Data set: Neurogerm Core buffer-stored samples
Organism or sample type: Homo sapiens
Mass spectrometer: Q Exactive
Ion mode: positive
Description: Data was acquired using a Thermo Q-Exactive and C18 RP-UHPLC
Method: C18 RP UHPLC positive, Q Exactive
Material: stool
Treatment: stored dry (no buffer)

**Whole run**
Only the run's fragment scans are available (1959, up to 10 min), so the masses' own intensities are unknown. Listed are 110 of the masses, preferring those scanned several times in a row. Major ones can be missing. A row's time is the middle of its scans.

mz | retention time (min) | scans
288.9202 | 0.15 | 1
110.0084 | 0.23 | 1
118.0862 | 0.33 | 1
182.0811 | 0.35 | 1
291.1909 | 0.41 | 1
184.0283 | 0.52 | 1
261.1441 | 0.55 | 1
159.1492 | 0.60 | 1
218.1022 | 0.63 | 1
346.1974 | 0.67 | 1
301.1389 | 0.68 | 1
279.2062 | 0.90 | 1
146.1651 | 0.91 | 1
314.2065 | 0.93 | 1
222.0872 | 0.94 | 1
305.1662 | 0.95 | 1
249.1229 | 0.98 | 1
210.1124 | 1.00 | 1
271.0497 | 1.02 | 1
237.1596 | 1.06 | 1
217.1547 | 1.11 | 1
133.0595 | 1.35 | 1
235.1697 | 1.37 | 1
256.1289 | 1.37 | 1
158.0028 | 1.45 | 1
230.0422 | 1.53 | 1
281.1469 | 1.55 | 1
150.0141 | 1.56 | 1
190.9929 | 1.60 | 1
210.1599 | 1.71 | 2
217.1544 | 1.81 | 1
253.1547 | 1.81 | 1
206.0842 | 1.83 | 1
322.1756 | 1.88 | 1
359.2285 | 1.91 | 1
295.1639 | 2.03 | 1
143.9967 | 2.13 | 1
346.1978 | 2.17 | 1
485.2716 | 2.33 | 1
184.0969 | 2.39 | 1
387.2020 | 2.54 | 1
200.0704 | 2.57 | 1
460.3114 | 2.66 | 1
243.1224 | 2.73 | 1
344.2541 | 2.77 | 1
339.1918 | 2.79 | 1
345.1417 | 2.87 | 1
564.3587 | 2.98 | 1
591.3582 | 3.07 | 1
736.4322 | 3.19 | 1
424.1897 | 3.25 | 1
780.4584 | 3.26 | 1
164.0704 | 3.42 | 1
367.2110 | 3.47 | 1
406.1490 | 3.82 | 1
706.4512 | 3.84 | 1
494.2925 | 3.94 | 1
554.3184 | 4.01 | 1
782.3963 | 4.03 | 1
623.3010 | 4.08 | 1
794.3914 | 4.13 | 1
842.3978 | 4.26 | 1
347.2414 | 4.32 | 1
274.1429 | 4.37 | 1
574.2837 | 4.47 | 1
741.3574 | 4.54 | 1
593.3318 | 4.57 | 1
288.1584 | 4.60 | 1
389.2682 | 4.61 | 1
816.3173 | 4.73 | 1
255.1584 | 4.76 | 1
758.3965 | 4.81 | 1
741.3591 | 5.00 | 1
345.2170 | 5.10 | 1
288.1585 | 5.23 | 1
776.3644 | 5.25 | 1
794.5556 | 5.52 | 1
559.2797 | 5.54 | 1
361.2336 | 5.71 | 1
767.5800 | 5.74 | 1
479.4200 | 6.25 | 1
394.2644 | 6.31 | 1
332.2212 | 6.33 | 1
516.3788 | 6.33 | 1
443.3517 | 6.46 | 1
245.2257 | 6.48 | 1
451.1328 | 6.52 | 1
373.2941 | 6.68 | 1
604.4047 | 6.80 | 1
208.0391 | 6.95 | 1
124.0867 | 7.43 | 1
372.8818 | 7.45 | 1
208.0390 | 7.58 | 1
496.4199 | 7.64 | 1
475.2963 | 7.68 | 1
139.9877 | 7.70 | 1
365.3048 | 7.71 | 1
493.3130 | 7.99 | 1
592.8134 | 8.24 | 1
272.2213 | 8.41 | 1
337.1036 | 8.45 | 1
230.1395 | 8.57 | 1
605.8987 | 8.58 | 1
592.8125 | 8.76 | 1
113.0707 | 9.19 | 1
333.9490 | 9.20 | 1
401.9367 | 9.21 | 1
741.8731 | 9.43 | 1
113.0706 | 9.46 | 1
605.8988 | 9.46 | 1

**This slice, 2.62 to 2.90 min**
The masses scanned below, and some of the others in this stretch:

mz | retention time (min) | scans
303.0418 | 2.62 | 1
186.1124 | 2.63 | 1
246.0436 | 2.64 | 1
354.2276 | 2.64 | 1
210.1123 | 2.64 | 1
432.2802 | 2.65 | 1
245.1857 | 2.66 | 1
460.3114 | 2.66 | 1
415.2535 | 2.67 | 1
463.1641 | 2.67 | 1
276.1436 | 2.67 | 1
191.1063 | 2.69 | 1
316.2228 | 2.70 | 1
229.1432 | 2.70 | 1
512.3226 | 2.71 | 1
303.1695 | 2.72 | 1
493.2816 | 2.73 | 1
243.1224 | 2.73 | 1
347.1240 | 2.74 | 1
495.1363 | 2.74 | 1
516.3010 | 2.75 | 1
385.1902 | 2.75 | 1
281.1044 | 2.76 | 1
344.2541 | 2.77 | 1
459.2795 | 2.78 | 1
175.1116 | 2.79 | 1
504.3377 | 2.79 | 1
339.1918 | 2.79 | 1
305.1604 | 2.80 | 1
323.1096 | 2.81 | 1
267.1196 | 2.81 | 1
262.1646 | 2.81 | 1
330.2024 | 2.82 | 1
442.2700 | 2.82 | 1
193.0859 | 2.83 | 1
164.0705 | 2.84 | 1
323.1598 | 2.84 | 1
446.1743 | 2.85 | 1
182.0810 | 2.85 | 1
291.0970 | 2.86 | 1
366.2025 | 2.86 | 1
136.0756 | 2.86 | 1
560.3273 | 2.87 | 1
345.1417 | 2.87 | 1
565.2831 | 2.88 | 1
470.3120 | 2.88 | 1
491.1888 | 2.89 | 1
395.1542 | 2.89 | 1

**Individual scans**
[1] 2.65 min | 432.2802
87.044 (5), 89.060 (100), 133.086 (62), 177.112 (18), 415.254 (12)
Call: Likely Nonaethylene glycol, OCCOCCOCCOCCOCCOCCOCCOCCOCCO (C18H38O10, [M+NH4]+). Confidence 0.88. Likely class: Organooxygen compounds.
Ranked candidates for C18H38O10 [M+NH4]+: Nonaethylene glycol, OCCOCCOCCOCCOCCOCCOCCOCCOCCO (0.88) | other (0.12)
Peaks: m/z 87.044 C4H7O2+ | m/z 89.060 C4H9O2+ (piece *CCOCCO) | m/z 133.086 C6H13O3+ (piece *CCOCCOCCO) | m/z 177.112 C8H17O4+ (piece *CCOCCOCCOCCO) | m/z 415.254 C18H39O10+ (NH3 lost)

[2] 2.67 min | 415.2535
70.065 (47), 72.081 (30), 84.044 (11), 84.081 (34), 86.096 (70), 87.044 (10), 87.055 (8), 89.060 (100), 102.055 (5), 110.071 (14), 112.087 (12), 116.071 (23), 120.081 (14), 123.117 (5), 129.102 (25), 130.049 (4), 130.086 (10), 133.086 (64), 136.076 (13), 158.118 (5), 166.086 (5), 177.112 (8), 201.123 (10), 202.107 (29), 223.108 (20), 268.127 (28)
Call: Comes out with scan 1, and together they fit one molecule, C18H38O10, as [M+NH4]+ there and [M+H]+ here. Going by this scan only: Best ion formula, uncertain: C19H35N4O6+. Confidence 0.74.
Peaks: m/z 70.065 C4H8N+ | m/z 72.081 C4H10N+ | m/z 84.044 C4H6NO+ | m/z 84.081 C5H10N+ | m/z 86.096 C5H12N+ | m/z 87.044 C4H7O2+ | m/z 87.055 C3H7N2O+ | m/z 89.060 C4H9O2+ | m/z 102.055 C4H8NO2+ | m/z 110.071 C5H8N3+ | m/z 112.087 C5H10N3+ | m/z 116.071 C5H10NO2+ | m/z 120.081 C8H10N+ | m/z 123.117 C9H15+ | m/z 129.102 C6H13N2O+ | m/z 130.049 C5H8NO3+ | m/z 130.086 C6H12NO2+ | m/z 133.086 C6H13O3+ | m/z 136.076 C8H10NO+ | m/z 158.118 C8H16NO2+ | m/z 166.086 C9H12NO2+ | m/z 177.112 C8H17O4+ | m/z 201.123 C9H17N2O3+ | m/z 202.107 C9H16NO4+ | m/z 223.108 C11H15N2O3+ (C8H20N2O3 lost)

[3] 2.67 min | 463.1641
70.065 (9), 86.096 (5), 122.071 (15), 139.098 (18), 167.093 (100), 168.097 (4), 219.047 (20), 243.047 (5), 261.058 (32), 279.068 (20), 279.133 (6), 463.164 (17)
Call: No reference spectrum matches. Ranked ion formulas (unconfirmed): C21H27N4O6S+, score 0.34. Fragments with one fitting formula: 167.093 C7H11N4O+, 139.098 C6H11N4+, 122.071 C6H8N3+, 70.065 C4H8N+.

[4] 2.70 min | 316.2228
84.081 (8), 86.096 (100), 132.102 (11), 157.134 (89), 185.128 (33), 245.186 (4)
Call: Likely formula C15H29N3O4 ([M+H]+, ion C15H30N3O4+). Confidence 1.00.
Ranked candidates for C15H29N3O4 [M+H]+: Ala-Ile-Ile, CCC(C)C(NC(=O)C(NC(=O)C(C)N)C(C)CC)C(=O)O (0.08) | Ala-Ile-Leu, CCC(C)C(NC(=O)C(C)N)C(=O)NC(CC(C)C)C(=O)O (0.06) | Ala-Leu-Ile, CCC(C)C(NC(=O)C(CC(C)C)NC(=O)C(C)N)C(=O)O (0.05) | Ala-Leu-Leu, CC(C)CC(NC(=O)C(CC(C)C)NC(=O)C(C)N)C(=O)O (0.03) | other (0.78)
Peaks: m/z 84.081 C5H10N+ | m/z 86.096 C5H12N+ | m/z 132.102 C6H14NO2+ (C9H16N2O2 lost) | m/z 157.134 C8H17N2O+ (C7H13NO3 lost) | m/z 185.128 C9H17N2O2+ (C6H13NO2 lost) | m/z 245.186 C12H25N2O3+ (C3H5NO lost)

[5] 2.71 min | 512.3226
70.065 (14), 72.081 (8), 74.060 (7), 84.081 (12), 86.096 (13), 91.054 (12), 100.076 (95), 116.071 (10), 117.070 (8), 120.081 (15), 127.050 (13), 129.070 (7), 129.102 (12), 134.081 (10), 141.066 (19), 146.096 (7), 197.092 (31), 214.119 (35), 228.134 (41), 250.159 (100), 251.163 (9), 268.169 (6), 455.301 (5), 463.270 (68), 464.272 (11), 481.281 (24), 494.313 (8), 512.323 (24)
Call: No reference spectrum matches. Ranked ion formulas (unconfirmed): C28H42N5O4+, score 0.23. Mass differences fit CH5N to 481.281. Fragments with one fitting formula: 146.096 C10H12N+, 141.066 C6H9N2O2+, 134.081 C5H12NO3+, 129.070 C10H9+, 127.050 C5H7N2O2+, 120.081 C8H10N+, 117.070 C9H9+, 116.071 C5H10NO2+, 100.076 C5H10NO+, 91.054 C7H7+, 86.096 C5H12N+, 84.081 C5H10N+, 74.060 C3H8NO+, 72.081 C4H10N+, 70.065 C4H8N+.

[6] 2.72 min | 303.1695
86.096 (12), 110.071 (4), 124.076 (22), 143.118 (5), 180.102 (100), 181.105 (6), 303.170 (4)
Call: Best ion formula, uncertain: C17H23N2O3+. Confidence 0.53.
Peaks: m/z 86.096 C5H12N+ | m/z 124.076 C7H10NO+ (C10H13NO2 lost) | m/z 143.118 C7H15N2O+ (C10H8O2 lost) | m/z 180.102 C10H14NO2+ (C7H9NO lost) | m/z 303.170 C17H23N2O3+ (precursor)

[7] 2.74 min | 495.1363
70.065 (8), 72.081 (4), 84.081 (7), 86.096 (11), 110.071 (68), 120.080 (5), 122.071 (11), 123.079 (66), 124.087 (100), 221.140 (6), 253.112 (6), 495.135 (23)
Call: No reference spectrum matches. No formula scored well. Fragments with one fitting formula: 124.087 C6H10N3+, 122.071 C6H8N3+, 120.080 C8H10N+, 110.071 C5H8N3+, 86.096 C5H12N+, 84.081 C5H10N+, 70.065 C4H8N+.

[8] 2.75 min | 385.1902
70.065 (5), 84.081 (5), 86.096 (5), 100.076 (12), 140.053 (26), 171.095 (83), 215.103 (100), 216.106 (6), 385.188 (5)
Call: Likely CC(C)c1nc(CN(C)C(=O)NC(CCN2CCOCC2)C(=O)O)cs1 (C17H28N4O4S, [M+H]+). Confidence 0.73.
Ranked candidates for C17H28N4O4S [M+H]+: CC(C)c1nc(CN(C)C(=O)NC(CCN2CCOCC2)C(=O)O)cs1 (0.73) | other (0.27)
Peaks: m/z 70.065 C4H8N+ | m/z 84.081 C5H10N+ | m/z 86.096 C5H12N+ | m/z 100.076 C5H10NO+ methylene-morpholinium | m/z 140.053 C7H10NS+ (piece *Cc1csc(C(C)C)n1) | m/z 171.095 C8H15N2S+ (piece *N(C)Cc1csc(C(C)C)n1) | m/z 215.103 C9H15N2O4+ (piece *C(=O)NC(CCN1CCOCC1)C(=O)O) | m/z 385.188 C17H29N4O4S+ (precursor)

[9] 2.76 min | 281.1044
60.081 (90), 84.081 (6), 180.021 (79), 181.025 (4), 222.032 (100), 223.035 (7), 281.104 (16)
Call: Likely formula C14H18ClN2O2 ([M]+, ion C14H18ClN2O2+). Confidence 0.83.
Ranked candidates for C14H18ClN2O2 [M]+: C[N+](C)(C)C(Cc1c[nH]c2ccc(Cl)cc12)C(=O)O (in silico) (0.07) | C[N+](C)(C)C(Cc1c[nH]c2c(Cl)cccc12)C(=O)O (in silico) (0.05) | other (0.88)
Peaks: m/z 60.081 C3H10N+ | m/z 84.081 C5H10N+ (C9H8ClNO2 lost) | m/z 180.021 C9H7ClNO+ (C5H11NO lost) | m/z 222.032 C11H9ClNO2+ (C3H9N lost) | m/z 281.104 C14H18ClN2O2+ (precursor)

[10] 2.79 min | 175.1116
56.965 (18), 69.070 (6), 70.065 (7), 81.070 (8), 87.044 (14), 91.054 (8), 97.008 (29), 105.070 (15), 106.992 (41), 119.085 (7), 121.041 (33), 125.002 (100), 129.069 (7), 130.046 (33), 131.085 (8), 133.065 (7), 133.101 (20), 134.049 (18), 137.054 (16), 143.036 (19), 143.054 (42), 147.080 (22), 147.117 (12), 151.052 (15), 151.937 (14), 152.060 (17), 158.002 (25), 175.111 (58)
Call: Ion formula C12H15O+; adduct and structure open. This ion alone may not settle the call. Much of the strong signal is not assigned to this ion.

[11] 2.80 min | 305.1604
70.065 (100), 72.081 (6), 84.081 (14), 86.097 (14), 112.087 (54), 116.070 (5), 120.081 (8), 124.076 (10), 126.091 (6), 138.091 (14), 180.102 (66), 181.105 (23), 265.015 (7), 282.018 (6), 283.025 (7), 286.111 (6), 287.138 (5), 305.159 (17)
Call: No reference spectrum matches. Ranked ion formulas (unconfirmed): C15H21N4O3+, score 0.31. Fragments with one fitting formula: 126.091 C7H12NO+, 124.076 C7H10NO+, 120.081 C8H10N+, 116.070 C5H10NO2+, 112.087 C5H10N3+, 86.097 C5H12N+, 84.081 C5H10N+, 72.081 C4H10N+, 70.065 C4H8N+.

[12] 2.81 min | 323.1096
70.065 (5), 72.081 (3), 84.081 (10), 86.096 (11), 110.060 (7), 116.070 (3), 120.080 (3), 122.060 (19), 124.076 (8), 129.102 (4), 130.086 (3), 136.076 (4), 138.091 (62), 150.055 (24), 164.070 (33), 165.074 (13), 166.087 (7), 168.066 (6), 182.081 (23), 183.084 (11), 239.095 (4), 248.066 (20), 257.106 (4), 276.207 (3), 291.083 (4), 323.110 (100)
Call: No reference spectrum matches. Ranked ion formulas (unconfirmed): C12H15N6O5+, score 0.37. Fragments with one fitting formula: 138.091 C8H12NO+, 136.076 C8H10NO+, 129.102 C6H13N2O+, 124.076 C7H10NO+, 122.060 C7H8NO+, 116.070 C5H10NO2+, 110.060 C6H8NO+, 86.096 C5H12N+, 84.081 C5H10N+, 72.081 C4H10N+, 70.065 C4H8N+.

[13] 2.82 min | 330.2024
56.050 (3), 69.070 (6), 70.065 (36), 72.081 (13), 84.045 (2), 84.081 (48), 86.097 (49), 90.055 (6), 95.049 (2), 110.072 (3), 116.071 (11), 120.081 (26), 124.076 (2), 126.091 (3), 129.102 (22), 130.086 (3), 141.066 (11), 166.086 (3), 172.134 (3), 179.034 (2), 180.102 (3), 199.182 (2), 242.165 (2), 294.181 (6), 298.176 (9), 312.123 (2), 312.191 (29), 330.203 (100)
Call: Ion formula C15H28N3O5+; adduct and structure open. A better scan would help confirm this. Confidence 0.94.
Peaks: m/z 56.050 C3H6N+ | m/z 69.070 C5H9+ | m/z 70.065 C4H8N+ | m/z 72.081 C4H10N+ | m/z 84.045 C4H6NO+ | m/z 84.081 C5H10N+ | m/z 86.097 C5H12N+ | m/z 90.055 C3H8NO2+ | m/z 95.049 C6H7O+ | m/z 110.072 C5H8N3+ | m/z 116.071 C5H10NO2+ | m/z 120.081 C8H10N+ | m/z 124.076 C7H10NO+ | m/z 126.091 C7H12NO+ | m/z 129.102 C6H13N2O+ | m/z 130.086 C6H12NO2+ | m/z 141.066 C6H9N2O2+ (C9H19NO3 lost) | m/z 166.086 C9H12NO2+ (C6H16N2O3 lost) | m/z 172.134 C9H18NO2+ (C6H10N2O3 lost) | m/z 179.034 C9H7O4+ | m/z 180.102 C10H14NO2+ (C5H14N2O3 lost) | m/z 294.181 C15H24N3O3+ (2 H2O lost) | m/z 298.176 C14H24N3O4+ (CH4O lost) | m/z 312.191 C15H26N3O4+ (H2O lost) | m/z 330.203 C15H28N3O5+ (precursor)

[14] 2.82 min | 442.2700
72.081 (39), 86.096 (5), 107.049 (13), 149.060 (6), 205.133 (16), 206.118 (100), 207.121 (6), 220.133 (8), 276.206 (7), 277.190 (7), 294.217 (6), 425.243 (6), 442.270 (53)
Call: Likely formula C25H35N3O4 ([M+H]+, ion C25H36N3O4+). Confidence 0.97. Likely class: Phenols.
Ranked candidates for C25H35N3O4 [M+H]+: NCCCCN(CCCNC(=O)CCc1ccc(O)cc1)C(=O)CCc1ccc(O)cc1 (in silico) (0.17) | O=C(CCc1ccc(O)cc1)NCCCCNCCCNC(=O)CCc1ccc(O)cc1 (in silico) (0.03) | other (0.80)
Peaks: m/z 72.081 C4H10N+ | m/z 86.096 C5H12N+ | m/z 107.049 C7H7O+ | m/z 149.060 C9H9O2+ | m/z 205.133 C12H17N2O+ | m/z 206.118 C12H16NO2+ | m/z 220.133 C13H18NO2+ | m/z 276.206 C16H26N3O+ (C9H10O3 lost) | m/z 277.190 C16H25N2O2+ (C9H11NO2 lost) | m/z 294.217 C16H28N3O2+ (C9H8O2 lost) | m/z 425.243 C25H33N2O4+ (NH3 lost) | m/z 442.270 C25H36N3O4+ (precursor)

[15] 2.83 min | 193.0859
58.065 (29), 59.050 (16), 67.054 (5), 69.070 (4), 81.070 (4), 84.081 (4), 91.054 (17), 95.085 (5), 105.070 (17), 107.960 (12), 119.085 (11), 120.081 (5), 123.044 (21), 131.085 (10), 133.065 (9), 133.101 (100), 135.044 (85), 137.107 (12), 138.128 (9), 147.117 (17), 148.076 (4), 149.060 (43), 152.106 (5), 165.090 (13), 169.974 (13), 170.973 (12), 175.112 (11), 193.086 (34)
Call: Best ion formula, uncertain: C11H13O3+. This ion alone may not settle the call. Confidence 0.90.
Peaks: m/z 59.050 C3H7O+ (C8H6O2 lost) | m/z 67.054 C5H7+ (C6H6O3 lost) | m/z 69.070 C5H9+ (C6H4O3 lost) | m/z 81.070 C6H9+ (C5H4O3 lost) | m/z 91.054 C7H7+ (C4H6O3 lost) | m/z 95.085 C7H11+ (C4H2O3 lost) | m/z 105.070 C8H9+ (C3H4O3 lost) | m/z 119.085 C9H11+ (C2H2O3 lost) | m/z 123.044 C7H7O2+ (C4H6O lost) | m/z 131.085 C10H11+ (CH2O3 lost) | m/z 133.065 C9H9O+ (C2H4O2 lost) | m/z 135.044 C8H7O2+ (C3H6O lost) | m/z 149.060 C9H9O2+ (C2H4O lost) | m/z 165.090 C10H13O2+ (CO lost) | m/z 193.086 C11H13O3+ (precursor)

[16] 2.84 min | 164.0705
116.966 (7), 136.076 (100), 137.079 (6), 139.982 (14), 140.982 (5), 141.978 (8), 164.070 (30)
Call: Ion formula C9H10NO2+; adduct and structure open. This ion alone may not settle the call. Confidence 0.97.
Peaks: m/z 136.076 C8H10NO+ (CO lost) | m/z 164.070 C9H10NO2+ (precursor)

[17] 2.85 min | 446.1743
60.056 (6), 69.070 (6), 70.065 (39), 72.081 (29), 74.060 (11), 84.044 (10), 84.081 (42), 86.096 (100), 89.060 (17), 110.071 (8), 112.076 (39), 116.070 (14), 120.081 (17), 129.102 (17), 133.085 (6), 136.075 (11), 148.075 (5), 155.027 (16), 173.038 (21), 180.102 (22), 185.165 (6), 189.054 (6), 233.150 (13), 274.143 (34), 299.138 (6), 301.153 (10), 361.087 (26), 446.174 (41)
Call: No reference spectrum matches. Ranked ion formulas (unconfirmed): C22H28N3O5S+, score 0.62. Top candidate: [M+H]+ of C22H27N3O5S. Assuming C22H28N3O5S+: fragment formulas: 361.087 C17H17N2O5S+, 301.153 C17H21N2O3+, 299.138 C17H19N2O3+, 274.143 C16H20NO3+, 233.150 C10H21N2O4+, 189.054 C11H9O3+, 185.165 C10H21N2O+, 180.102 C10H14NO2+, 155.027 C6H7N2OS+, 148.075 C9H10NO+, 136.075 C8H10NO+, 129.102 C6H13N2O+, 120.081 C8H10N+, 116.070 C5H10NO2+, 112.076 C6H10NO+, 110.071 C5H8N3+, 86.096 C5H12N+, 84.081 C5H10N+, 84.044 C4H6NO+, 74.060 C3H8NO+, 72.081 C4H10N+, 70.065 C4H8N+, 69.070 C5H9+.

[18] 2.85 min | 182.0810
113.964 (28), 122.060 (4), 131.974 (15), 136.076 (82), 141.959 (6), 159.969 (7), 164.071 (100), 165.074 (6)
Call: Likely formula C9H11NO3 ([M+H]+, ion C9H12NO3+). Confidence 0.90.
Peaks: m/z 122.060 C7H8NO+ (C2H4O2 lost) | m/z 136.076 C8H10NO+ (CH2O2 lost) | m/z 164.071 C9H10NO2+ (H2O lost)

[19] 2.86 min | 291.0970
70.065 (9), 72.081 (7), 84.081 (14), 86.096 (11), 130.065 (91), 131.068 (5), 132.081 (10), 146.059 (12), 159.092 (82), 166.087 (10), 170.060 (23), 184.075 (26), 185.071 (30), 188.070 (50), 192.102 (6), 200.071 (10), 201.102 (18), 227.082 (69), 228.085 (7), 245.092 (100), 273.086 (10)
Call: Tentatively Malonyltryptophan, O=C(O)CC(=O)NC(Cc1c[nH]c2ccccc12)C(=O)O (C14H14N2O5, [M+H]+). Confidence 0.67. Likely class: Carboxylic acids and derivatives.
Ranked candidates for C14H14N2O5 [M+H]+: Malonyltryptophan, O=C(O)CC(=O)NC(Cc1c[nH]c2ccccc12)C(=O)O (0.67) | other (0.33)
Peaks: m/z 70.065 C4H8N+ | m/z 72.081 C4H10N+ | m/z 84.081 C5H10N+ | m/z 130.065 C9H8N+ (C5H7NO5 lost) | m/z 132.081 C9H10N+ (C5H5NO5 lost) | m/z 146.059 C9H8NO+ (C5H7NO4 lost) | m/z 159.092 C10H11N2+ (C4H4O5 lost) | m/z 166.087 C9H12NO2+ (C5H3NO3 lost) | m/z 170.060 C11H8NO+ (C3H7NO4 lost) | m/z 184.075 C12H10NO+ (C2H5NO4 lost) | m/z 185.071 C11H9N2O+ (C3H6O4 lost) | m/z 188.070 C11H10NO2+ (C3H5NO3 lost) | m/z 192.102 C11H14NO2+ (C3HNO3 lost) | m/z 200.071 C12H10NO2+ (C2H5NO3 lost) | m/z 201.102 C12H13N2O+ (C2H2O4 lost) | m/z 227.082 C13H11N2O2+ (CH2O2 + H2O lost) | m/z 245.092 C13H13N2O3+ (CH2O2 lost) | m/z 273.086 C14H13N2O4+ (H2O lost)

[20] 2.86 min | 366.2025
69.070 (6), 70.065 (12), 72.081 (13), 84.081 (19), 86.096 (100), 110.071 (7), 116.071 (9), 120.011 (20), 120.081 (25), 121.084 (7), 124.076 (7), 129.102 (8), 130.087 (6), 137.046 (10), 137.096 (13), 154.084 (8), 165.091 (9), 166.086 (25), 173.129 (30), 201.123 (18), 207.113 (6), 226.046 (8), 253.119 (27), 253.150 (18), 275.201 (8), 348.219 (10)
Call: Likely formula C18H27N3O5 ([M+H]+, ion C18H28N3O5+). Confidence 0.95.
Ranked candidates for C18H27N3O5 [M+H]+: Ile-Ser-Phe, CCC(C)C(N)C(=O)NC(CO)C(=O)NC(Cc1ccccc1)C(=O)O (0.50) | Leu-Ser-Phe, CC(C)CC(N)C(=O)NC(CO)C(=O)NC(Cc1ccccc1)C(=O)O (0.12) | other (0.38)
Peaks: m/z 69.070 C5H9+ | m/z 70.065 C4H8N+ | m/z 72.081 C4H10N+ | m/z 84.081 C5H10N+ | m/z 86.096 C5H12N+ | m/z 110.071 C5H8N3+ | m/z 116.071 C5H10NO2+ | m/z 120.081 C8H10N+ | m/z 124.076 C7H10NO+ | m/z 129.102 C6H13N2O+ | m/z 130.087 C6H12NO2+ | m/z 137.096 C9H13O+ | m/z 165.091 C10H13O2+ | m/z 166.086 C9H12NO2+ | m/z 173.129 C8H17N2O2+ (C10H11NO3 lost) | m/z 201.123 C9H17N2O3+ (C9H11NO2 lost) | m/z 207.113 C11H15N2O2+ (C7H13NO3 lost) | m/z 226.046 C8H8N3O5+ (C10H20 lost) | m/z 253.119 C12H17N2O4+ (C6H11NO lost)

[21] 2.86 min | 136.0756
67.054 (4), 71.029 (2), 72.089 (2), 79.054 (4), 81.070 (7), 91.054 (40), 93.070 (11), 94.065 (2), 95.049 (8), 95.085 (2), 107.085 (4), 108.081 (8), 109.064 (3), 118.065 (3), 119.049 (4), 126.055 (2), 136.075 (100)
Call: Ion formula C8H10NO+; adduct and structure open. Confidence 1.00.
Peaks: m/z 67.054 C5H7+ (C3H3NO lost) | m/z 79.054 C6H7+ (C2H3NO lost) | m/z 81.070 C6H9+ (C2HNO lost) | m/z 91.054 C7H7+ (CH3NO lost) | m/z 93.070 C7H9+ (HNCO lost) | m/z 94.065 C6H8N+ (C2H2O lost) | m/z 95.049 C6H7O+ (C2H3N lost) | m/z 108.081 C7H10N+ (CO lost) | m/z 109.064 C7H9O+ (HCN lost) | m/z 118.065 C8H8N+ (H2O lost) | m/z 119.049 C8H7O+ (NH3 lost) | m/z 136.075 C8H10NO+ (precursor)

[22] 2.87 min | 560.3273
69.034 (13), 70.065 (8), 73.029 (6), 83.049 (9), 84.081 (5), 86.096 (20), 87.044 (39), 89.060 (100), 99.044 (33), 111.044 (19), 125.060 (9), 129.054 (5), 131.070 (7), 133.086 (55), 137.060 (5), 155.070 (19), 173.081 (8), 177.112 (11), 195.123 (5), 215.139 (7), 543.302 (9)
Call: Likely formula C24H46O13 ([M+NH4]+, ion C24H50NO13+). Confidence 0.98.
Peaks: m/z 69.034 C4H5O+ | m/z 73.029 C3H5O2+ | m/z 83.049 C5H7O+ | m/z 87.044 C4H7O2+ | m/z 89.060 C4H9O2+ | m/z 99.044 C5H7O2+ | m/z 111.044 C6H7O2+ | m/z 125.060 C7H9O2+ | m/z 129.054 C6H9O3+ | m/z 131.070 C6H11O3+ | m/z 133.086 C6H13O3+ | m/z 137.060 C8H9O2+ | m/z 155.070 C8H11O3+ | m/z 173.081 C8H13O4+ | m/z 177.112 C8H17O4+ | m/z 195.123 C8H19O5+ | m/z 543.302 C24H47O13+ (NH3 lost)

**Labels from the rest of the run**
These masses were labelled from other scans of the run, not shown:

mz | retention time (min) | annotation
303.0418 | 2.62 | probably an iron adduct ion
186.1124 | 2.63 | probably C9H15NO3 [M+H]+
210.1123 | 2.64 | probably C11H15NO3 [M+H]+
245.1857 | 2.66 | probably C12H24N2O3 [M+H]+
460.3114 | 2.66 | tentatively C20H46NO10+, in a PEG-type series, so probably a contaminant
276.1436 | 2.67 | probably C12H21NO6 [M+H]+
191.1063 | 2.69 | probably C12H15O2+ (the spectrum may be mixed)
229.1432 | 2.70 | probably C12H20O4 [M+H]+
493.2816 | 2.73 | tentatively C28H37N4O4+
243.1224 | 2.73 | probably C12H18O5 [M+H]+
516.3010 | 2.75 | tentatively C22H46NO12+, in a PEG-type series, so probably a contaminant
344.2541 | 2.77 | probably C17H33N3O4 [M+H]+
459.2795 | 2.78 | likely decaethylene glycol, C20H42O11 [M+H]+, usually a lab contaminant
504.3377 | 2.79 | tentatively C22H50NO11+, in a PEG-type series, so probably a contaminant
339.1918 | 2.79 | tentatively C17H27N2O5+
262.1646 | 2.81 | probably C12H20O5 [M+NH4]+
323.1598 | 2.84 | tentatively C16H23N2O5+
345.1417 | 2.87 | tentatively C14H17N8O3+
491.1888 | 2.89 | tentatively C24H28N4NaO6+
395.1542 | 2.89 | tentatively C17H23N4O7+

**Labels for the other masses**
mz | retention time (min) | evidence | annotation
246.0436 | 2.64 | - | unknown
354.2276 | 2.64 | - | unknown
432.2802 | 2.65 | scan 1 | likely Nonaethylene glycol, C18H38O10 [M+NH4]+, usually a lab contaminant
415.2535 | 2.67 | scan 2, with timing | tentatively C19H35N4O6+, though it may just be [M+H]+ of the molecule that gives 432.2802 (likely Nonaethylene glycol), usually a lab contaminant
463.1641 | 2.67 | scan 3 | unknown
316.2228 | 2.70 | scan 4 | probably C15H29N3O4 [M+H]+
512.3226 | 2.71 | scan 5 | unknown
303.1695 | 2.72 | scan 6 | tentatively C17H23N2O3+
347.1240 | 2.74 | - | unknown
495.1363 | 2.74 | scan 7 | unknown
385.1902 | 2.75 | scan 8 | likely CC(C)c1nc(CN(C)C(=O)NC(CCN2CCOCC2)C(=O)O)cs1, C17H28N4O4S [M+H]+
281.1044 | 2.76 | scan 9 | probably C14H18ClN2O2 [M]+
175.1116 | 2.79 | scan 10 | probably C12H15O+ (the spectrum may be mixed)
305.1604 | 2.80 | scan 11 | unknown
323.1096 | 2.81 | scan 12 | unknown
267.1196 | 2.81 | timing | probably [M+Na]+ of the molecule that gives 262.1646 (C12H20O5)
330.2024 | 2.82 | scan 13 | probably C15H28N3O5+
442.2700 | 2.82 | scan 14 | probably C25H35N3O4 [M+H]+
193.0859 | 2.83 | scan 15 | tentatively C11H13O3+
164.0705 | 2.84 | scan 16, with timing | probably [M+H-H2O]+ of the molecule that gives 182.0810 (C9H11NO3)
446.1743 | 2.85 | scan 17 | unknown
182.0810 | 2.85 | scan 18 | probably C9H11NO3 [M+H]+
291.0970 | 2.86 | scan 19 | tentatively Malonyltryptophan, C14H14N2O5 [M+H]+
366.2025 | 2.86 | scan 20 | probably C18H27N3O5 [M+H]+
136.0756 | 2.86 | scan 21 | C8H10NO+
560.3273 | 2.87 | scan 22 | probably C24H46O13 [M+NH4]+, in a PEG-type series, so probably a contaminant
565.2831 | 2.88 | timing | probably [M+Na]+ of the molecule that gives 560.3273 (C24H46O13), in a PEG-type series, so probably a contaminant
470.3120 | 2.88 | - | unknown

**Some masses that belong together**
- At 2.81 min, 2 masses probably come from one molecule, C12H20O5: 262.1646 [M+NH4]+ and 267.1196 [M+Na]+.
- At 2.85 min, 2 masses probably come from one molecule, C9H11NO3: 182.0810 [M+H]+ and 164.0705 [M+H-H2O]+.
- At 2.87 min, 2 masses probably come from one molecule, C24H46O13, in a PEG-type series, so probably a contaminant: 560.3273 [M+NH4]+ and 565.2831 [M+Na]+.